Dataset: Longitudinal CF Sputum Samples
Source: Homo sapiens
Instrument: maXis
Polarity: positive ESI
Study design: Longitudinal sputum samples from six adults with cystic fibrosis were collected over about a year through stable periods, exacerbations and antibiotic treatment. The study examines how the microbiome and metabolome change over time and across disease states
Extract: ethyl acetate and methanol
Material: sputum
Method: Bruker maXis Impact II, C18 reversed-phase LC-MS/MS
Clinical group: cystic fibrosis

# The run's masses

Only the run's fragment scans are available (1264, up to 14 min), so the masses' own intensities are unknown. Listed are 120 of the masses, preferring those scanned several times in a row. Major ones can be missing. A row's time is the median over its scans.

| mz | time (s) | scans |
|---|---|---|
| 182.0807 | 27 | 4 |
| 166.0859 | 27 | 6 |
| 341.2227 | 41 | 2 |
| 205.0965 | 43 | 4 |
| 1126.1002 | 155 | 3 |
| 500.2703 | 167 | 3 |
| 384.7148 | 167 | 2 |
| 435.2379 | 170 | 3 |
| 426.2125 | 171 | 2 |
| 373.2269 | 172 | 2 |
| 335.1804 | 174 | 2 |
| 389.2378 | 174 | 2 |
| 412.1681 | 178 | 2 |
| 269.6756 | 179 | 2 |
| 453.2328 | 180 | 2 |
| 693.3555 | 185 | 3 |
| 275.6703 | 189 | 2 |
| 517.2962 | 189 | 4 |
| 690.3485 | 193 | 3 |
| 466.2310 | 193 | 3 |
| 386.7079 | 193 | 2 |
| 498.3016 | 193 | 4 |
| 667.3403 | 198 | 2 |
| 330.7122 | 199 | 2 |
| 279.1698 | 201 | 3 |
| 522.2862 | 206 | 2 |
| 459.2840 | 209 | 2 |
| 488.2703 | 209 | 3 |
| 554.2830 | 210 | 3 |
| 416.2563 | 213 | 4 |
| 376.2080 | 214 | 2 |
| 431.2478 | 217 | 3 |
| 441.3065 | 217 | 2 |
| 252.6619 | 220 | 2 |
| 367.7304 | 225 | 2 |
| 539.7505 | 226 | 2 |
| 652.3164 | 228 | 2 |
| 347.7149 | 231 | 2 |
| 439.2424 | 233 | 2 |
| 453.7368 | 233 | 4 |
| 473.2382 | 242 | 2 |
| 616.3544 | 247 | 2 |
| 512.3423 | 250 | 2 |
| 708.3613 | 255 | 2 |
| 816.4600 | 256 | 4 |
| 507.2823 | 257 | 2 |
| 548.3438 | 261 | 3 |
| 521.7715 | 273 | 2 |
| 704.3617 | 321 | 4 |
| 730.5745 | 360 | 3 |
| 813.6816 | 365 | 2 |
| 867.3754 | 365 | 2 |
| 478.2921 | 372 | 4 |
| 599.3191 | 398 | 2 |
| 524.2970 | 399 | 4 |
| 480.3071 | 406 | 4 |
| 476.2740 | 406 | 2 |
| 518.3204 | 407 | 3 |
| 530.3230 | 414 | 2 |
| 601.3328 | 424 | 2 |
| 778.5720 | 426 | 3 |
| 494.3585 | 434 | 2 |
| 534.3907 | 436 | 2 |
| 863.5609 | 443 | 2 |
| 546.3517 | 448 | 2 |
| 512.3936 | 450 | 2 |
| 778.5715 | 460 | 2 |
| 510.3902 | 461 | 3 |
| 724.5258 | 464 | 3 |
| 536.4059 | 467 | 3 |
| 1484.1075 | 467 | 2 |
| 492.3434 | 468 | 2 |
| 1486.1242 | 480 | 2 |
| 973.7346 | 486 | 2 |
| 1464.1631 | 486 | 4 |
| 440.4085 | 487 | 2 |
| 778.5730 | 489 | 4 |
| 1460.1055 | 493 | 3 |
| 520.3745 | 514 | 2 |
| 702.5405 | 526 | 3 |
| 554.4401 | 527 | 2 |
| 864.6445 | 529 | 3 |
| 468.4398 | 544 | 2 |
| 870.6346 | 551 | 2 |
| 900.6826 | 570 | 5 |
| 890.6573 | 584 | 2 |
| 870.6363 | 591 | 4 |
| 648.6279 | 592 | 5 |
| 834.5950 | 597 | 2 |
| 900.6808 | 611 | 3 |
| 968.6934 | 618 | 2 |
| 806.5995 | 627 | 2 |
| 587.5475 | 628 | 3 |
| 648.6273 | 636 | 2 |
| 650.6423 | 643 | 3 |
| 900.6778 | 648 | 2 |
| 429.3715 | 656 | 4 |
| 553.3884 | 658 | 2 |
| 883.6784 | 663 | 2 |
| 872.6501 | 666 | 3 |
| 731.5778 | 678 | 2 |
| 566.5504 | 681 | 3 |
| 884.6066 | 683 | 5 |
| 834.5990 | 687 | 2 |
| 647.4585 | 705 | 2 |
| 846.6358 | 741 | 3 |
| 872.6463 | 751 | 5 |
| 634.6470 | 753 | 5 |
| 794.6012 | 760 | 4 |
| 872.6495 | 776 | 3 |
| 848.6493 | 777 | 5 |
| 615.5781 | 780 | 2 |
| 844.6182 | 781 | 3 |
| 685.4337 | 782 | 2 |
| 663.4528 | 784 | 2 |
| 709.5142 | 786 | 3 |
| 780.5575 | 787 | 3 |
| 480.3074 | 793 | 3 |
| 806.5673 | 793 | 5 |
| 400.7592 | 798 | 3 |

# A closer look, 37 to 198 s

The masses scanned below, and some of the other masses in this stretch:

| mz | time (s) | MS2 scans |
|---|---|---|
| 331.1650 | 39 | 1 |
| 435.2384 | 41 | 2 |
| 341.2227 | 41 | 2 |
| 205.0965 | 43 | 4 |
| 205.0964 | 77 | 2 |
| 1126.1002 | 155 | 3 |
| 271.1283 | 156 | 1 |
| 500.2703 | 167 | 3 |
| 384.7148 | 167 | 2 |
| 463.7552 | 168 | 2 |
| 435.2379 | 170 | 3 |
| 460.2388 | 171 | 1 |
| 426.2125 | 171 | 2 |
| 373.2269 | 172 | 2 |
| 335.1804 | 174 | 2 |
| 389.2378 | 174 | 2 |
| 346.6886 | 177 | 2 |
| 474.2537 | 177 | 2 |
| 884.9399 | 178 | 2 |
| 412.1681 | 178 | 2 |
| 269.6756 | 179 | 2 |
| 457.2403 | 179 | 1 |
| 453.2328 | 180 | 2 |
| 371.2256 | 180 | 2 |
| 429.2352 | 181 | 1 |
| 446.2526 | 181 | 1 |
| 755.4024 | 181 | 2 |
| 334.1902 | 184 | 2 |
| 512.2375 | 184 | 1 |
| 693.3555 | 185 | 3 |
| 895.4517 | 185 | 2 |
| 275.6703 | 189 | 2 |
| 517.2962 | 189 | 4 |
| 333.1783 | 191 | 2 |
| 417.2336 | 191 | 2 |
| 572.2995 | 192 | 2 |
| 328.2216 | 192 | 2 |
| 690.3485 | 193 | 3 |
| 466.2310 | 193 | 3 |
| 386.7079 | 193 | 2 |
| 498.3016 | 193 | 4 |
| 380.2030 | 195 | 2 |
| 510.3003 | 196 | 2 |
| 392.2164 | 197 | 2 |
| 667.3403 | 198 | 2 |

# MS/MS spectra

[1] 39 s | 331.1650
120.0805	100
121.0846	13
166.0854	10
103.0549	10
The ion is C18H23N2O4+. Likely class: Carboxylic acids and derivatives.
Assigned peaks:
  166.0854 C9H12NO2+
  120.0805 C8H10N+
  103.0549 C8H7+

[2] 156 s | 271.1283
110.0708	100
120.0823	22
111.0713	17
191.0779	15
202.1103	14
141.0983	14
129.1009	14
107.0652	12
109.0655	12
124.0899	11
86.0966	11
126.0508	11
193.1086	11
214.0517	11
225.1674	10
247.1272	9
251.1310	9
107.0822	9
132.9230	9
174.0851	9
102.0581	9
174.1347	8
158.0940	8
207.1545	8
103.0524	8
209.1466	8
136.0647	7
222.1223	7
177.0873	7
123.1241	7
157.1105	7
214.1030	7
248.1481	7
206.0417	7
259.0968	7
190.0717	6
By mass alone: 110.0708 C5H8N3+, 86.0966 C5H12N+. Commonly read as 110.0708 (histidine immonium), though other structures fit.

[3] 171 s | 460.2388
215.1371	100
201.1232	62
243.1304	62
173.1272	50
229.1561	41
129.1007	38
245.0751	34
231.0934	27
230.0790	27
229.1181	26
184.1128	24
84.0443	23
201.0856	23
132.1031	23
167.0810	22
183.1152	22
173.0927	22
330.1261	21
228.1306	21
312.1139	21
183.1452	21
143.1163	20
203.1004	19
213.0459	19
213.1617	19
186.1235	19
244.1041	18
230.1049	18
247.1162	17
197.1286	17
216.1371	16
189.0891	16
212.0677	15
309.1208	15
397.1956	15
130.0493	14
By mass alone: 167.0810 C8H11N2O2+, 130.0493 C5H8NO3+, 84.0443 C4H6NO+. Commonly read as 84.0443 (glutamate or glutamine fragment), though other structures fit.

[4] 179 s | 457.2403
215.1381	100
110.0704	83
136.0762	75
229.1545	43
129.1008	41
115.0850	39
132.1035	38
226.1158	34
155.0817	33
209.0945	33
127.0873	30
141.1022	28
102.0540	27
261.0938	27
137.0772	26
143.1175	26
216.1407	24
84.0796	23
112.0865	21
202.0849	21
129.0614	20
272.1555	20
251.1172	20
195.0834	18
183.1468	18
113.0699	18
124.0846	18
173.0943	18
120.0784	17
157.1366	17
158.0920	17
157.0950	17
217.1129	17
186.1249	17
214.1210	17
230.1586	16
By mass alone: 158.0920 C6H12N3O2+, 143.1175 C7H15N2O+, 141.1022 C7H13N2O+, 112.0865 C5H10N3+, 110.0704 C5H8N3+. Commonly read as 110.0704 (histidine immonium), though other structures fit.

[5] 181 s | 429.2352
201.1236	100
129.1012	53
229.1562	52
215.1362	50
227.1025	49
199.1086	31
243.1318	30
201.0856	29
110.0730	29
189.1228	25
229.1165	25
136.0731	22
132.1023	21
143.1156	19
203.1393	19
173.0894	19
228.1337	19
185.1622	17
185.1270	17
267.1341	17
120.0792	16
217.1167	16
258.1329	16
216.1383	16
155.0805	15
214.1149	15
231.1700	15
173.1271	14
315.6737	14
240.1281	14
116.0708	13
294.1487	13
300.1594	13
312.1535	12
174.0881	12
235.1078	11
By mass alone: 116.0708 C5H10NO2+.

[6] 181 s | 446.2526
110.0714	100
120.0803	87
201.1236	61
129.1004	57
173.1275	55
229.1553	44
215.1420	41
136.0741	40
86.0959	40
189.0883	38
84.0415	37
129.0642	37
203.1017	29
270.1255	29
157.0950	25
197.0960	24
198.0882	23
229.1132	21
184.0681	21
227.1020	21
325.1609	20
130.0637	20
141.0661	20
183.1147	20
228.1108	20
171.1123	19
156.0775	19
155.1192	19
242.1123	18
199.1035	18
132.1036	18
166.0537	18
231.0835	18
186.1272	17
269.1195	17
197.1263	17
By mass alone: 171.1123 C8H15N2O2+, 120.0803 C8H10N+, 86.0959 C5H12N+. Commonly read as 120.0803 (phenylalanine immonium), 86.0959 (leucine or isoleucine immonium), though other structures fit.

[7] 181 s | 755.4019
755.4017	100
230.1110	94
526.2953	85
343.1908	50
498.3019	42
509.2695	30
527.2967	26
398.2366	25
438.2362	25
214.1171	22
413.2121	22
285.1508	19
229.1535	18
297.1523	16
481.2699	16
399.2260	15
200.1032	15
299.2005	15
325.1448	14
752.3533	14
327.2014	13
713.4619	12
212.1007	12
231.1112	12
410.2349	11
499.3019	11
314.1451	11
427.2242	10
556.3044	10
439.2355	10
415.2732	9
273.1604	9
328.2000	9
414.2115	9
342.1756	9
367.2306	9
Best formula C41H51FN8O5 as [M+H]+; not identified further.
Assigned peaks:
  755.4017 precursor
  414.2115 C21H28N5O4+
  410.2349 C23H29FN5O+
  342.1756 C14H24N5O5+
  327.2014 C15H27N4O4+
  314.1451 C12H20N5O5+
  285.1508 C16H18FN4+
  273.1604 C13H22FN2O3+
  230.1110 C7H14N6O3+•
  229.1535 C11H21N2O3+
  212.1007 C7H12N6O2+•

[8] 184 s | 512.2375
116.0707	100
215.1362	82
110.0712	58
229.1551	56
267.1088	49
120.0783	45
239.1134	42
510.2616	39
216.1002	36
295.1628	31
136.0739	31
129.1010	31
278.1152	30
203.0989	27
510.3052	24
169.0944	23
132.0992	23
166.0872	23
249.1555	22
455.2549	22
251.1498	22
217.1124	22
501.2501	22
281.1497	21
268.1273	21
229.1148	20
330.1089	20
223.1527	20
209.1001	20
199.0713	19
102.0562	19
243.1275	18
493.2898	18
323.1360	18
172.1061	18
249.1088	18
By mass alone: 116.0707 C5H10NO2+, 110.0712 C5H8N3+. Commonly read as 110.0712 (histidine immonium), though other structures fit.

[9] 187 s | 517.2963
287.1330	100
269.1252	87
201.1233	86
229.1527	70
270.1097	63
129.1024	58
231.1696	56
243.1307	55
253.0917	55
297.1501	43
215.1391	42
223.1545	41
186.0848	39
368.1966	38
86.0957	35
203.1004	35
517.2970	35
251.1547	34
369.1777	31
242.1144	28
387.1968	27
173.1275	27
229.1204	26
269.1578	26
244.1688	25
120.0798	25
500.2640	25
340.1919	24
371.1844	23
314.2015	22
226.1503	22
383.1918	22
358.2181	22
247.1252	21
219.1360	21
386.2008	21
Tentative composition C22H41N6O8+.
Assigned peaks:
  517.2970 precursor
  387.1968 C15H27N6O6+
  386.2008 C16H28N5O6+
  383.1918 C17H27N4O6+
  371.1844 C20H25N3O4+•
  368.1966 C21H26N3O3+
  358.2181 C13H32N3O8+
  314.2015 C10H28N5O6+
  297.1501 C8H21N6O6+
  269.1578 C11H25O7+
  269.1252 C13H19NO5+•
  244.1688 C16H22NO+
  242.1144 C12H18O5+•
  231.1696 C11H23N2O3+
  229.1204 C13H15N3O+•
  226.1503 C6H20N5O4+
  223.1545 C11H19N4O+
  219.1360 C12H17N3O+•
  215.1391 C10H19N2O3+
  201.1233 C9H17N2O3+
  173.1275 C8H17N2O2+
  129.1024 C6H13N2O+
  120.0798 C8H10N+
  86.0957 C5H12N+

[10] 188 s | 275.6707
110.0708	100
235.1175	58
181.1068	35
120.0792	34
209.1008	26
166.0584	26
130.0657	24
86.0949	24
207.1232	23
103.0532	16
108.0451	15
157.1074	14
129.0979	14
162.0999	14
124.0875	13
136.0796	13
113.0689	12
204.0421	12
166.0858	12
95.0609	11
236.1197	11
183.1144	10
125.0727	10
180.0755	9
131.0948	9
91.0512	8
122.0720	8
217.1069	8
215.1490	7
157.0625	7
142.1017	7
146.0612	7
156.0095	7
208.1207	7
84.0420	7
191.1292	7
Not annotated.

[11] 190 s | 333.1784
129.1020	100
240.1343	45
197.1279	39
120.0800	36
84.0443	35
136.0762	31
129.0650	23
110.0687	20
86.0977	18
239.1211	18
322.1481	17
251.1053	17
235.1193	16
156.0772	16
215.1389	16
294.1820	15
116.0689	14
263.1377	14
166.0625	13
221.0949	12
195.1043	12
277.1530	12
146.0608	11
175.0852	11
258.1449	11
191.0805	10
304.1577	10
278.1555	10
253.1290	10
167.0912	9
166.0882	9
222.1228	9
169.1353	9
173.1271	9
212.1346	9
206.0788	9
By mass alone: 167.0912 C6H15O5+, 129.1020 C6H13N2O+, 129.0650 C5H9N2O2+, 120.0800 C8H10N+, 84.0443 C4H6NO+. Commonly read as 120.0800 (phenylalanine immonium), 84.0443 (glutamate or glutamine fragment), though other structures fit.

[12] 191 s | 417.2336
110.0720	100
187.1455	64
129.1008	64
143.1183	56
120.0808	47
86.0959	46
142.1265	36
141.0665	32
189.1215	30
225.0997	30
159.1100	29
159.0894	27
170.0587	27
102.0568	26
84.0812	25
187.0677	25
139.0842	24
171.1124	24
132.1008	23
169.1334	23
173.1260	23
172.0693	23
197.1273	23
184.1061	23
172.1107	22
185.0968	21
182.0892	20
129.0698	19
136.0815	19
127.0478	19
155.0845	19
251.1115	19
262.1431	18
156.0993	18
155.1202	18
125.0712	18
By mass alone: 171.1124 C8H15N2O2+, 169.1334 C9H17N2O+, 155.0845 C12H11+, 129.0698 C10H9+, 125.0712 C6H9N2O+, 120.0808 C8H10N+, 86.0959 C5H12N+, 84.0812 C5H10N+. Commonly read as 120.0808 (phenylalanine immonium), 86.0959 (leucine or isoleucine immonium), 84.0812 (lysine or pipecolate immonium), though other structures fit.

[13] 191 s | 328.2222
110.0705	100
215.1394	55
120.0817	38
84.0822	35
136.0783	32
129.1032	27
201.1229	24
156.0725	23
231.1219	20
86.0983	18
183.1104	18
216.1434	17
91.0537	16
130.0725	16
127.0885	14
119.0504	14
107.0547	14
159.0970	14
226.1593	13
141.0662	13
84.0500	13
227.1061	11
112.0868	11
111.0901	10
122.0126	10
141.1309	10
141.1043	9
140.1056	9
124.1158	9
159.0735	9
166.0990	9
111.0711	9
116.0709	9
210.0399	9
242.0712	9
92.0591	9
The ion is C16H30N3O4+. This scan alone may not settle the call.

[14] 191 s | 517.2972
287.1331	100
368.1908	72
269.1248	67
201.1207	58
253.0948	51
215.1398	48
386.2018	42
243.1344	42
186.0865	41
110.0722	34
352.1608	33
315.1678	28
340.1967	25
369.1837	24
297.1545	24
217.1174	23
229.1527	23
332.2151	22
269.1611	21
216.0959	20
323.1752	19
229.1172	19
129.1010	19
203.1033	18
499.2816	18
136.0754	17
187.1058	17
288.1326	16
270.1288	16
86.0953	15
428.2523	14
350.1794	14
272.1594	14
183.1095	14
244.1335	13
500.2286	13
C22H41N6O8+; most likely C22H40N6O8 as [M+H]+. No structure assigned. This scan alone may not settle the call.
Assigned peaks:
  428.2523 C22H32N6O3+•
  386.2018 C16H28N5O6+
  368.1908 C16H26N5O5+
  352.1608 C17H24N2O6+•
  350.1794 C15H28NO8+
  323.1752 C20H23N2O2+
  315.1678 C15H25NO6+•
  287.1331 C11H19N4O5+
  272.1594 C12H22N3O4+
  244.1335 C15H18NO2+
  243.1344 C12H15N6+
  229.1172 C10H17N2O4+
  217.1174 C9H17N2O4+
  216.0959 C6H12N6O3+•
  203.1033 C9H11N6+
  186.0865 C7H12N3O3+
  136.0754 C8H10NO+
  129.1010 C6H13N2O+
  86.0953 C5H12N+

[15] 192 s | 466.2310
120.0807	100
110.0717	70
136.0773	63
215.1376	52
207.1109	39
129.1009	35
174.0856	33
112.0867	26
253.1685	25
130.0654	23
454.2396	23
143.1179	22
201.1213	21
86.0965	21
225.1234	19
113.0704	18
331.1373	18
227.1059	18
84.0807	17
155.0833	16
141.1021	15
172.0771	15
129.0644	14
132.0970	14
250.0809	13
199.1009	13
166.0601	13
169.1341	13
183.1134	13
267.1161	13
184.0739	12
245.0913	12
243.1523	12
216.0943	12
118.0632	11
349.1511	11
By mass alone: 166.0601 C7H8N3O2+, 143.1179 C7H15N2O+, 141.1021 C7H13N2O+, 130.0654 C9H8N+, 120.0807 C8H10N+, 113.0704 C5H9N2O+, 112.0867 C5H10N3+, 86.0965 C5H12N+, 84.0807 C5H10N+. Commonly read as 130.0654 (indole methylene), 120.0807 (phenylalanine immonium), 84.0807 (lysine or pipecolate immonium), though other structures fit.

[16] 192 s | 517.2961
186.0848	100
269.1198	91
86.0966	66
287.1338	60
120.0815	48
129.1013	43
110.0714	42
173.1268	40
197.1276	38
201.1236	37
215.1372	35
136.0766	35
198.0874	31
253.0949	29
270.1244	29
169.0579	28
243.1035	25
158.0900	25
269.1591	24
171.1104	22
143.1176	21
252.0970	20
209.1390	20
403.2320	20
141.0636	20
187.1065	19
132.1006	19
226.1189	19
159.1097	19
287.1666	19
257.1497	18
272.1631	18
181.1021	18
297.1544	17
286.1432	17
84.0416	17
Tentative composition C22H41N6O8+. This scan alone may not settle the call.
Assigned peaks:
  287.1666 C7H23N6O6+
  287.1338 C11H19N4O5+
  272.1631 C17H22NO2+
  269.1198 C6H17N6O6+
  253.0949 C13H11N5O+•
  252.0970 C11H14N3O4+
  226.1189 C10H16N3O3+
  209.1390 C10H17N4O+
  201.1236 C9H17N2O3+
  198.0874 C8H12N3O3+
  197.1276 C10H17N2O2+
  187.1065 C8H15N2O3+
  143.1176 C7H15N2O+
  132.1006 C6H14NO2+
  129.1013 C6H13N2O+
  110.0714 C5H8N3+
  86.0966 C5H12N+

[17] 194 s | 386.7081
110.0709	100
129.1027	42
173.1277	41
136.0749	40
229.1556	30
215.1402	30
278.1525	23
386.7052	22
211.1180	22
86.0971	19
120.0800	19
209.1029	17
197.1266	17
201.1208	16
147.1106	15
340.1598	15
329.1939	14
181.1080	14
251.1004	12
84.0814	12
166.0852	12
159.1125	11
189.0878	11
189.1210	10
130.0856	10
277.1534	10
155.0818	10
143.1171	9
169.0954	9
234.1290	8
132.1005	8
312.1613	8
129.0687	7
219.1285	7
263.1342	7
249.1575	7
By mass alone: 159.1125 C7H15N2O2+, 130.0856 C6H12NO2+, 120.0800 C8H10N+, 110.0709 C5H8N3+. Commonly read as 120.0800 (phenylalanine immonium), 110.0709 (histidine immonium), though other structures fit.

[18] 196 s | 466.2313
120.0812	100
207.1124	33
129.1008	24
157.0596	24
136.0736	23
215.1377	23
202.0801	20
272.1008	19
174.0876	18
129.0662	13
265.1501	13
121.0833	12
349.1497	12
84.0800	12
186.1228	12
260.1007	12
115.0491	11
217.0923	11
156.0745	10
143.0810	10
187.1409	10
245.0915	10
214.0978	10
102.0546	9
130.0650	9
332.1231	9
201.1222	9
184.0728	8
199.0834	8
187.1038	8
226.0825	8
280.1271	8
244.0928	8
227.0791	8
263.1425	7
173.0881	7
By mass alone: 143.0810 C6H11N2O2+, 130.0650 C9H8N+, 102.0546 C4H8NO2+, 84.0800 C5H10N+.

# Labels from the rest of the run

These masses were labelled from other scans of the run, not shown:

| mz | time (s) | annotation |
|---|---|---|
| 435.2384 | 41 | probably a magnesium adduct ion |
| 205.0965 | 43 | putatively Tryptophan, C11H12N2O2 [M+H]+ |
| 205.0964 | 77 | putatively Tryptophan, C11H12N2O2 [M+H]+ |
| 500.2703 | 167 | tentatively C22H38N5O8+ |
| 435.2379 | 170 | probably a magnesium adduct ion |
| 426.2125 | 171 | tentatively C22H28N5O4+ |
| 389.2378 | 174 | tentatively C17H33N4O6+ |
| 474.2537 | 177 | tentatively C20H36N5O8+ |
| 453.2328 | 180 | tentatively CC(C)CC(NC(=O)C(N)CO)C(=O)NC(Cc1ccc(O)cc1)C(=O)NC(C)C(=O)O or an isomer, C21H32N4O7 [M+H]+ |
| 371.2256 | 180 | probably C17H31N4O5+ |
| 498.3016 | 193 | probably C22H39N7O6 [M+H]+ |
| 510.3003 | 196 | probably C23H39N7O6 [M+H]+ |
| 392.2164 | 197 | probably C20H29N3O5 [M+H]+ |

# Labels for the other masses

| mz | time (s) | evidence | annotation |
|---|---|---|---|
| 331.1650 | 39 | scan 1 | C18H23N2O4+ |
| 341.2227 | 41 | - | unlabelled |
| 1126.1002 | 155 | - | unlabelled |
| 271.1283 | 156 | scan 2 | unlabelled |
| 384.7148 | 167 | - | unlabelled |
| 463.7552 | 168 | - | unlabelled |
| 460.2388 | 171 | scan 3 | unlabelled |
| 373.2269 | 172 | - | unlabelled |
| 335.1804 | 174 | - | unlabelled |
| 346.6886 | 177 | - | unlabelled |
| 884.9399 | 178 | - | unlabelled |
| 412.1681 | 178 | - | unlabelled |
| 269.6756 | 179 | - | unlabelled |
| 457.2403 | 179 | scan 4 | unlabelled |
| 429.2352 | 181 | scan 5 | unlabelled |
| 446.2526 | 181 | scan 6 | unlabelled |
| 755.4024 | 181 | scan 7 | probably C41H51FN8O5 [M+H]+ |
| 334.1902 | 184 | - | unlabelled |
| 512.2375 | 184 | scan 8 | unlabelled |
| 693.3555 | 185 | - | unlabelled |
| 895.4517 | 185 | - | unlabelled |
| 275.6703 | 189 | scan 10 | unlabelled |
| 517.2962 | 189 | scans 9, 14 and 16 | probably C22H40N6O8 [M+H]+ |
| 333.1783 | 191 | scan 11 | unlabelled |
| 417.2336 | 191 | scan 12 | unlabelled |
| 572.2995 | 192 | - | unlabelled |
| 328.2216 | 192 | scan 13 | probably C16H30N3O4+ |
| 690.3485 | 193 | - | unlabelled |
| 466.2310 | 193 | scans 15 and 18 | unlabelled |
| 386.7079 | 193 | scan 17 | unlabelled |
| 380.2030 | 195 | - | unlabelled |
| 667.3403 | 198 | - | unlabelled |